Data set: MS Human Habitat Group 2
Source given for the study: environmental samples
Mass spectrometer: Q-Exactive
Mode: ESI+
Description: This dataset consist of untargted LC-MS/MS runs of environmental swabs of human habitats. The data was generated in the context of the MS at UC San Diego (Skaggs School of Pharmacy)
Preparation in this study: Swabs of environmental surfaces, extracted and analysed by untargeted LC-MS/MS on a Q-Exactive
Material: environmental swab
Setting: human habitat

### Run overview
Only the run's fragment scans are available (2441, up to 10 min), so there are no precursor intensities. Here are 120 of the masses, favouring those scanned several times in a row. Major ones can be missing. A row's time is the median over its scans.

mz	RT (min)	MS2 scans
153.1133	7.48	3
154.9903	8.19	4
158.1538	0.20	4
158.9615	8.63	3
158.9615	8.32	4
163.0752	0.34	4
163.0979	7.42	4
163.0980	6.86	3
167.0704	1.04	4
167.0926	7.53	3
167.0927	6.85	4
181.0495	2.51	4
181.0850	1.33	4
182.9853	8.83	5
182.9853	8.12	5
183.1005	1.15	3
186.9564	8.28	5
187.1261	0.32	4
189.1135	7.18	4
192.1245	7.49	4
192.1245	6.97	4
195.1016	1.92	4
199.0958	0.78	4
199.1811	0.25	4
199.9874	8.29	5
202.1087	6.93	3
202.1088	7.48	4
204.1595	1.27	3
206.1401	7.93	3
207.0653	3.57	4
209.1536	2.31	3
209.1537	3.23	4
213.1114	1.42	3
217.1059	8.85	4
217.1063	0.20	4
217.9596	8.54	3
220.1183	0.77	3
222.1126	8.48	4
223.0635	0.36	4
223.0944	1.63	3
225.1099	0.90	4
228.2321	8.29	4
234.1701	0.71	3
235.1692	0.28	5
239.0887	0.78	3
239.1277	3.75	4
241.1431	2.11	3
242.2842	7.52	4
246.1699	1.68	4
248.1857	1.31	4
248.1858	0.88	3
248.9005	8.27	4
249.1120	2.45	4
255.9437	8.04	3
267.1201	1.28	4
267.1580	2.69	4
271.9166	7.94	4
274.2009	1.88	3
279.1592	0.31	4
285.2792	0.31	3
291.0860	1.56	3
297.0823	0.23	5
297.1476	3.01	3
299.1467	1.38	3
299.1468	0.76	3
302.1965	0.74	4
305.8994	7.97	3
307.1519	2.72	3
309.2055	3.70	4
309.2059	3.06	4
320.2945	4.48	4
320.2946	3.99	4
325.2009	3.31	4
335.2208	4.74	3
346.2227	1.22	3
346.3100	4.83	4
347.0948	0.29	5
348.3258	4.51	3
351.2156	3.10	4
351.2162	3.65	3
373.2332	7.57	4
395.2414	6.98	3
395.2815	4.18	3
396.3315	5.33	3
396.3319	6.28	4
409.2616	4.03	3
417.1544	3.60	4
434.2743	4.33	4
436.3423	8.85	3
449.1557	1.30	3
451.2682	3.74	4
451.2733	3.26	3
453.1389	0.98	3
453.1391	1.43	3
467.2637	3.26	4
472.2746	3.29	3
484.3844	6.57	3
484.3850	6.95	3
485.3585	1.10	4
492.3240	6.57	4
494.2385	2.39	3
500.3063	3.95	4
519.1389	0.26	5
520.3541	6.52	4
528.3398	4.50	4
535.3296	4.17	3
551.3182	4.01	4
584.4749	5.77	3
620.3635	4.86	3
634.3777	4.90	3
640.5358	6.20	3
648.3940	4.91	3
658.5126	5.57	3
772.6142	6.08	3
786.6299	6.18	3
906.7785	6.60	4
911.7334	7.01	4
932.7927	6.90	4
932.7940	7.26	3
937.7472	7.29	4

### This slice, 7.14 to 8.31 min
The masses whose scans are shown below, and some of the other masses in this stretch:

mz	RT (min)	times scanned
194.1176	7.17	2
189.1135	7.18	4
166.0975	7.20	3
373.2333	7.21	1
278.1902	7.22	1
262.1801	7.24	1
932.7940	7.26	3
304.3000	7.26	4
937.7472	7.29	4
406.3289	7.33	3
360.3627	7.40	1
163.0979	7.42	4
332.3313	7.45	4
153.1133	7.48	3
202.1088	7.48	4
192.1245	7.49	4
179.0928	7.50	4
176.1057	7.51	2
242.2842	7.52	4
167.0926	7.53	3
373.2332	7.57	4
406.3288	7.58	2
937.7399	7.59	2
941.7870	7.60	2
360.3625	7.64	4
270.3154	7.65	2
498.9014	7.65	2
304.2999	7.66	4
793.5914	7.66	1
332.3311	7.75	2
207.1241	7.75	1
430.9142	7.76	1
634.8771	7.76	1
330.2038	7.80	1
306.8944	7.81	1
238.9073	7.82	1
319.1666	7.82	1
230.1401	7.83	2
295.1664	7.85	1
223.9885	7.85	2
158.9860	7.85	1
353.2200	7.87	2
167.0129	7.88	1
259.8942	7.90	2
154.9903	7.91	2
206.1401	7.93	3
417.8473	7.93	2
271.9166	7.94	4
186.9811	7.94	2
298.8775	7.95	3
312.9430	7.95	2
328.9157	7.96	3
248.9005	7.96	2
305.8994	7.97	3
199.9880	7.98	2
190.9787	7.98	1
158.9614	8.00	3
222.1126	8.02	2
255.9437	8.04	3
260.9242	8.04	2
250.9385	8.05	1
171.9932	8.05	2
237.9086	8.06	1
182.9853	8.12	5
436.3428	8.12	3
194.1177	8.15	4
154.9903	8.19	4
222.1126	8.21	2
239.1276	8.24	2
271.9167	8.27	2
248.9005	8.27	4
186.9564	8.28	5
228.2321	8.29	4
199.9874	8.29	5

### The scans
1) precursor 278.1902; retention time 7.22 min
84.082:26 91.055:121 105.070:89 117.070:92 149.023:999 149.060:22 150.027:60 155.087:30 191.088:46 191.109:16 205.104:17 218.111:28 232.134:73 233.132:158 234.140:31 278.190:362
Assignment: Ion formula C20H24N+; adduct and structure open. Some main peaks are unassigned, so the spectrum may be mixed.

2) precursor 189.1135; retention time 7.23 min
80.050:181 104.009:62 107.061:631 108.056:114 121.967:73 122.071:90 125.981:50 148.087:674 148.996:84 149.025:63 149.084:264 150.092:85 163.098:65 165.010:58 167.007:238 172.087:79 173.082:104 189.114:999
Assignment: Tentative composition C10H13N4+.
Assigned peaks:
  80.050 C5H6N+
  107.061 C6H7N2+
  108.056 C5H6N3+
  122.071 C6H8N3+
  148.087 C8H10N3+
  163.098 C8H11N4+
  172.087 C10H10N3+
  173.082 C9H9N4+
  189.114 precursor

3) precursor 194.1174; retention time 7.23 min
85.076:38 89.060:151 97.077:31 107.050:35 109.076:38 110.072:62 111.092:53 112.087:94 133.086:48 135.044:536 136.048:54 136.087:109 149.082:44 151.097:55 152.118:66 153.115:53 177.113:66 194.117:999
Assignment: Tentative composition C11H16NO2+. A better scan would help confirm this.
Assigned peaks:
  107.050 C7H7O+
  135.044 C8H7O2+
  194.117 precursor

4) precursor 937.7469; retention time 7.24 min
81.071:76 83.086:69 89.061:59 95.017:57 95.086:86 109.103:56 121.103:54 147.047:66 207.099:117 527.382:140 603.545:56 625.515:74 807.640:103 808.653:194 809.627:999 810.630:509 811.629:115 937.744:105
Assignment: Tentative composition C57H102NaO8+.
Assigned peaks:
  81.071 C6H9+
  83.086 C6H11+
  95.086 C7H11+
  207.099 C10H16NaO3+
  625.515 C39H70NaO4+
  808.653 C50H89NaO6+•
  809.627 C49H86NaO7+
  937.744 precursor

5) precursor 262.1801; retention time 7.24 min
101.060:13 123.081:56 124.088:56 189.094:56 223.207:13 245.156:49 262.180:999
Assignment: Tentative composition C16H24NO2+.
Assigned peaks:
  101.060 C5H9O2+
  262.180 precursor

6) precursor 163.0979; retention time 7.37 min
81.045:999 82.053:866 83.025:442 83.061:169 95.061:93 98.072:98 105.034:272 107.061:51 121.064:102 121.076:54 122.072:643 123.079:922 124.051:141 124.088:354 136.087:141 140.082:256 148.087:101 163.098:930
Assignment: Ion formula C8H11N4+; adduct and structure open.
Assigned peaks:
  81.045 C4H5N2+
  83.061 C4H7N2+
  95.061 C5H7N2+
  98.072 C4H8N3+
  107.061 C6H7N2+
  121.064 C6H7N3+•
  121.076 C7H9N2+
  122.072 C6H8N3+
  124.088 C6H10N3+
  136.087 C7H10N3+
  163.098 precursor

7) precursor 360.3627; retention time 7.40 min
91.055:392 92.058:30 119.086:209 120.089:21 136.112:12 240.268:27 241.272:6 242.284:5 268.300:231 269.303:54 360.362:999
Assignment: Ion formula C25H46N+; adduct and structure open. Likely class: Benzene and substituted derivatives.
Assigned peaks:
  91.055 C7H7+
  119.086 C9H11+
  240.268 C16H34N+
  268.300 C18H38N+
  360.362 precursor

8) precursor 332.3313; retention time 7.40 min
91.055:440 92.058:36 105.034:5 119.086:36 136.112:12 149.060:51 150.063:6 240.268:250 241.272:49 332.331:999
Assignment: Ion formula C23H42N+; adduct and structure open.
Assigned peaks:
  91.055 C7H7+
  119.086 C9H11+
  240.268 C16H34N+
  332.331 precursor

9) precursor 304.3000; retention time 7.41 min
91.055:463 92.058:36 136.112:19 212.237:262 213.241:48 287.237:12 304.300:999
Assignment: Ion formula C21H38N+; adduct and structure open.
Assigned peaks:
  91.055 C7H7+
  136.112 C9H14N+
  212.237 C14H30N+
  304.300 precursor

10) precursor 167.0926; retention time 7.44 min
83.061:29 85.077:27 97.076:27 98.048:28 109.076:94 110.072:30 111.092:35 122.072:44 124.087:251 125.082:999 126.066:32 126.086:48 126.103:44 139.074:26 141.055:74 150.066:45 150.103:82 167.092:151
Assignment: Ion formula C7H11N4O+; adduct and structure open.
Assigned peaks:
  109.076 C6H9N2+
  122.072 C6H8N3+
  124.087 C6H10N3+
  125.082 C5H9N4+
  150.066 C7H8N3O+
  167.092 precursor

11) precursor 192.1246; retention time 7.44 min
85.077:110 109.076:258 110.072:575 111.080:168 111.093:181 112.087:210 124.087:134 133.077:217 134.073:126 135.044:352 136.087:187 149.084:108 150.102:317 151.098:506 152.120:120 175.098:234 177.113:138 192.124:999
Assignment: Ion formula C9H14N5+; adduct and structure open.
Assigned peaks:
  109.076 C6H9N2+
  110.072 C5H8N3+
  112.087 C5H10N3+
  124.087 C6H10N3+
  136.087 C7H10N3+
  150.102 C8H12N3+
  151.098 C7H11N4+
  175.098 C9H11N4+
  192.124 precursor

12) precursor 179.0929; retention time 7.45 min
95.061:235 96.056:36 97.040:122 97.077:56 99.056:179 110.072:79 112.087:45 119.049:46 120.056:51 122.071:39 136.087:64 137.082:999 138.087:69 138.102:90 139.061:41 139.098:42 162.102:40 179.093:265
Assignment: Ion formula C8H11N4O+; adduct and structure open.
Assigned peaks:
  95.061 C5H7N2+
  97.040 C4H5N2O+
  97.077 C5H9N2+
  99.056 C4H7N2O+
  110.072 C5H8N3+
  112.087 C5H10N3+
  120.056 C6H6N3+
  136.087 C7H10N3+
  137.082 C6H9N4+
  139.061 C5H7N4O+
  179.093 precursor

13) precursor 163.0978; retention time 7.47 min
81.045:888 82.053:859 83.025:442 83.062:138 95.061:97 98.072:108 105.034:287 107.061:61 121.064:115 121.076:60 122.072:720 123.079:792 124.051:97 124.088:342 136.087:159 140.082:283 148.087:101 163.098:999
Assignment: Ion formula C8H11N4+; adduct and structure open.
Assigned peaks:
  81.045 C4H5N2+
  95.061 C5H7N2+
  98.072 C4H8N3+
  107.061 C6H7N2+
  121.064 C6H7N3+•
  121.076 C7H9N2+
  122.072 C6H8N3+
  124.088 C6H10N3+
  136.087 C7H10N3+
  163.098 precursor

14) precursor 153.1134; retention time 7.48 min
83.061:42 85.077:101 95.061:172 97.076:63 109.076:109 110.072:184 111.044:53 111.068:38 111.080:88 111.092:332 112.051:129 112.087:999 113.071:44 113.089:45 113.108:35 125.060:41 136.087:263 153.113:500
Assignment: Ion formula C7H13N4+; adduct and structure open.
Assigned peaks:
  83.061 C4H7N2+
  85.077 C4H9N2+
  95.061 C5H7N2+
  97.076 C5H9N2+
  109.076 C6H9N2+
  110.072 C5H8N3+
  111.092 C6H11N2+
  112.087 C5H10N3+
  136.087 C7H10N3+
  153.113 precursor

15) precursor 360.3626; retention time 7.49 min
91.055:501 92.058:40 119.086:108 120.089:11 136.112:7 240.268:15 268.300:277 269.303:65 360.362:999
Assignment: Ion formula C25H46N+; adduct and structure open.
Assigned peaks:
  91.055 C7H7+
  119.086 C9H11+
  268.300 C18H38N+
  360.362 precursor

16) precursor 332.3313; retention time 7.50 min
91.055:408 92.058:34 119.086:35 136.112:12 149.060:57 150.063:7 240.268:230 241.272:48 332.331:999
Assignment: Ion formula C23H42N+; adduct and structure open.
Assigned peaks:
  91.055 C7H7+
  119.086 C9H11+
  240.268 C16H34N+
  332.331 precursor

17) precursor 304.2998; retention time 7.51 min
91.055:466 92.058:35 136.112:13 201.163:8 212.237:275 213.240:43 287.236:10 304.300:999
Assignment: Ion formula C21H38N+; adduct and structure open.
Assigned peaks:
  91.055 C7H7+
  212.237 C14H30N+
  304.300 precursor

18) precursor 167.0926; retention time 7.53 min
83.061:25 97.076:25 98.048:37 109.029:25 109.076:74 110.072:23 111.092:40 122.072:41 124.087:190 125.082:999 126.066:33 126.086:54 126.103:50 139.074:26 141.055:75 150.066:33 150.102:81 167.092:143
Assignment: Ion formula C7H11N4O+; adduct and structure open.
Assigned peaks:
  109.076 C6H9N2+
  111.092 C6H11N2+
  122.072 C6H8N3+
  124.087 C6H10N3+
  125.082 C5H9N4+
  167.092 precursor

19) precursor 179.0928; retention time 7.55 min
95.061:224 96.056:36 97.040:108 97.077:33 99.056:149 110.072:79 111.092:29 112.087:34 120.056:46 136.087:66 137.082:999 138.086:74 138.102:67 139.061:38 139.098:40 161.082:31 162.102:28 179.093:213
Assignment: Ion formula C8H11N4O+; adduct and structure open.
Assigned peaks:
  95.061 C5H7N2+
  97.040 C4H5N2O+
  99.056 C4H7N2O+
  110.072 C5H8N3+
  120.056 C6H6N3+
  136.087 C7H10N3+
  137.082 C6H9N4+
  179.093 precursor

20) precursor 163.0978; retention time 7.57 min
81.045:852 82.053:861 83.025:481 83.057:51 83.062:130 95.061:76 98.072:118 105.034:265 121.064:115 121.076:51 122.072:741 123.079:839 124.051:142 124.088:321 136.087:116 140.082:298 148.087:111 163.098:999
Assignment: Ion formula C8H11N4+; adduct and structure open.
Assigned peaks:
  81.045 C4H5N2+
  95.061 C5H7N2+
  98.072 C4H8N3+
  121.064 C6H7N3+•
  121.076 C7H9N2+
  122.072 C6H8N3+
  124.088 C6H10N3+
  136.087 C7H10N3+
  163.098 precursor

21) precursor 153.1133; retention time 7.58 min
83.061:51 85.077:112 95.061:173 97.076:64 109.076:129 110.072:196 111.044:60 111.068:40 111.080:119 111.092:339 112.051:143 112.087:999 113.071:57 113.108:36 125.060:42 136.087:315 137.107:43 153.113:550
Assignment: Ion formula C7H13N4+; adduct and structure open.
Assigned peaks:
  83.061 C4H7N2+
  85.077 C4H9N2+
  95.061 C5H7N2+
  97.076 C5H9N2+
  109.076 C6H9N2+
  110.072 C5H8N3+
  111.092 C6H11N2+
  112.087 C5H10N3+
  136.087 C7H10N3+
  153.113 precursor

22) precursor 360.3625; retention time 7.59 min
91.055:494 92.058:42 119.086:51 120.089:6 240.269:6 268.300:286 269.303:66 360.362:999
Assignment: Ion formula C25H46N+; adduct and structure open.
Assigned peaks:
  91.055 C7H7+
  119.086 C9H11+
  268.300 C18H38N+
  360.362 precursor

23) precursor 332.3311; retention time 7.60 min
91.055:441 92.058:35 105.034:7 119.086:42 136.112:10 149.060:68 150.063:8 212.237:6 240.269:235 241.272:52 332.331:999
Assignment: Ion formula C23H42N+; adduct and structure open.
Assigned peaks:
  91.055 C7H7+
  119.086 C9H11+
  240.269 C16H34N+
  332.331 precursor

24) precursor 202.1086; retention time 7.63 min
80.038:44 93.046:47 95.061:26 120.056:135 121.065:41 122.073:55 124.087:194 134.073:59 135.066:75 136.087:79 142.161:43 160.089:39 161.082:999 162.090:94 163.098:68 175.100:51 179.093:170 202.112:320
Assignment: Ion formula C10H12N5+; adduct and structure open.
Assigned peaks:
  120.056 C6H6N3+
  124.087 C6H10N3+
  135.066 C6H7N4+
  136.087 C7H10N3+
  161.082 C8H9N4+
  163.098 C8H11N4+

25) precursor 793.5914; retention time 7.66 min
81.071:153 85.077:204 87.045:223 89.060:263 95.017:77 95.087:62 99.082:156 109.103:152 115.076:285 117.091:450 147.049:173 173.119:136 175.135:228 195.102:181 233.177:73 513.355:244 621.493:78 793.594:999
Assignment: Tentative composition C48H82NaO7+. This ion alone may not settle the call.

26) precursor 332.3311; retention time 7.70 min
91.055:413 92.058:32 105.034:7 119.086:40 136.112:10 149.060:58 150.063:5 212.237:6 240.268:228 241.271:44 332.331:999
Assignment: Ion formula C23H42N+; adduct and structure open. Likely class: Benzene and substituted derivatives.
Assigned peaks:
  91.055 C7H7+
  119.086 C9H11+
  240.268 C16H34N+
  332.331 precursor

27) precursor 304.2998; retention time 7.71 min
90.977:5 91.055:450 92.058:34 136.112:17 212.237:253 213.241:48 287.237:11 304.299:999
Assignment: Ion formula C21H38N+; adduct and structure open.
Assigned peaks:
  91.055 C7H7+
  212.237 C14H30N+
  304.299 precursor

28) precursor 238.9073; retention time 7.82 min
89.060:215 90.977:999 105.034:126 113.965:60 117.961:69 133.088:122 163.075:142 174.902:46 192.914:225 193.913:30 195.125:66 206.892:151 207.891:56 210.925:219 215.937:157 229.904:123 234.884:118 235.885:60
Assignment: Reads as inorganic or metal-containing ion.

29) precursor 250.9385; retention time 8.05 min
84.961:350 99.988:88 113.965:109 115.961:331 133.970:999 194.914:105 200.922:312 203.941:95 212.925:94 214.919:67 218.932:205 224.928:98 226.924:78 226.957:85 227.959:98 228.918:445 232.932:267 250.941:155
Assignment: Reads as inorganic or metal-containing ion.

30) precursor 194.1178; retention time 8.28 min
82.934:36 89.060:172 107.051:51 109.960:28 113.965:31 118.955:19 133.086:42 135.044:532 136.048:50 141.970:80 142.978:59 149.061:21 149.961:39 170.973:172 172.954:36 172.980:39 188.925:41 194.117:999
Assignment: Ion formula C11H16NO2+; adduct and structure open.
Assigned peaks:
  135.044 C8H7O2+
  194.117 precursor

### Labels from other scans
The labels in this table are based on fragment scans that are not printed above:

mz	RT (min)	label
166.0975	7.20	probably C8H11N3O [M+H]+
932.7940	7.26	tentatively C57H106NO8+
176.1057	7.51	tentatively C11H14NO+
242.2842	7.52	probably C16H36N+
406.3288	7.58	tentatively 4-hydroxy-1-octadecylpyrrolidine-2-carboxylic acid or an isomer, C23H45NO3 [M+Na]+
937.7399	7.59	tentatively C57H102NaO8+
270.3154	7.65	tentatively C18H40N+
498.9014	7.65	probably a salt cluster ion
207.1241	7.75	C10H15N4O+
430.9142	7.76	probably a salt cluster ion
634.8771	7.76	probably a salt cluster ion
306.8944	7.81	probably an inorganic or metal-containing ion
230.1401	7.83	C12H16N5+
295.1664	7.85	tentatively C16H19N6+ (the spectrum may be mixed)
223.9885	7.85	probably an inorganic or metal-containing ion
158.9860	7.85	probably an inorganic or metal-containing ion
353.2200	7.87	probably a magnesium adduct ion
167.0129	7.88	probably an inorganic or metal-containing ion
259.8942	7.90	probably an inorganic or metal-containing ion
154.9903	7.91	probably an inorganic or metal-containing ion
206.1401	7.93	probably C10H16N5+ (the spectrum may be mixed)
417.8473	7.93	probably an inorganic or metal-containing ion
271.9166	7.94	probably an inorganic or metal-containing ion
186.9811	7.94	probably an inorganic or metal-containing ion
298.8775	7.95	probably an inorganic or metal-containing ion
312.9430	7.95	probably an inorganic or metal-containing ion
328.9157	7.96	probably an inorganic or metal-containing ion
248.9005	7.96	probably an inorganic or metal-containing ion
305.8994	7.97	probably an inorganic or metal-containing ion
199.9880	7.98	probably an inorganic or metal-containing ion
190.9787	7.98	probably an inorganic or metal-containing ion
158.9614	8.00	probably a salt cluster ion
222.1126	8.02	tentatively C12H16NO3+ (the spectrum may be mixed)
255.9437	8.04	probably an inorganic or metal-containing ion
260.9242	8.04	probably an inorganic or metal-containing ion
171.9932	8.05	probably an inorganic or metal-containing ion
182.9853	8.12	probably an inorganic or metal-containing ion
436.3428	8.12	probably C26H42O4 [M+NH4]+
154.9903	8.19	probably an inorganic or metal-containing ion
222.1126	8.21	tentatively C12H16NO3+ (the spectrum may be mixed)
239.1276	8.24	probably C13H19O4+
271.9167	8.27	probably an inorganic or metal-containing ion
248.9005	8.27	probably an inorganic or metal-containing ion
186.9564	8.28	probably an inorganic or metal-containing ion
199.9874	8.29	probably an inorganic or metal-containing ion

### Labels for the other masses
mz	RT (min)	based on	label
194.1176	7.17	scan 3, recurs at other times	tentatively C11H16NO2+ (perhaps background, or a peak's tail)
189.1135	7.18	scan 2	tentatively C10H13N4+
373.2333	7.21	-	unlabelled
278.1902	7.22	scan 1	probably C20H24N+ (the spectrum may be mixed)
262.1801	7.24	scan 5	tentatively C16H24NO2+
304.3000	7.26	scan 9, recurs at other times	C21H38N+ (perhaps background, or a peak's tail)
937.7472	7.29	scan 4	tentatively C57H102NaO8+
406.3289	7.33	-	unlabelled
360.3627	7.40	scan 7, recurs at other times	C25H46N+ (perhaps background, or a peak's tail)
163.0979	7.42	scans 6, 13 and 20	C8H11N4+
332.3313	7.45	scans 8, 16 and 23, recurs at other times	C23H42N+ (perhaps background, or a peak's tail)
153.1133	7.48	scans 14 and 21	C7H13N4+
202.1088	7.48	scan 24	C10H12N5+
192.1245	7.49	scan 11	C9H14N5+
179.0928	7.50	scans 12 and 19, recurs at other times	C8H11N4O+ (perhaps background, or a peak's tail)
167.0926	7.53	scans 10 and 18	C7H11N4O+
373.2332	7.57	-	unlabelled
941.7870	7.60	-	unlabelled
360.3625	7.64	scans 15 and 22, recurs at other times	C25H46N+ (perhaps background, or a peak's tail)
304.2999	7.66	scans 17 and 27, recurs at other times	C21H38N+ (perhaps background, or a peak's tail)
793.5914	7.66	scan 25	tentatively C48H82NaO7+
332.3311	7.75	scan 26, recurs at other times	C23H42N+ (perhaps background, or a peak's tail)
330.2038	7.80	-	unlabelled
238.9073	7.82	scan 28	probably an inorganic or metal-containing ion
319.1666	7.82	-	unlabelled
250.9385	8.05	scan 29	probably an inorganic or metal-containing ion
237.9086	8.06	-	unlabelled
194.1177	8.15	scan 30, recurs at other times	C11H16NO2+ (perhaps background, or a peak's tail)
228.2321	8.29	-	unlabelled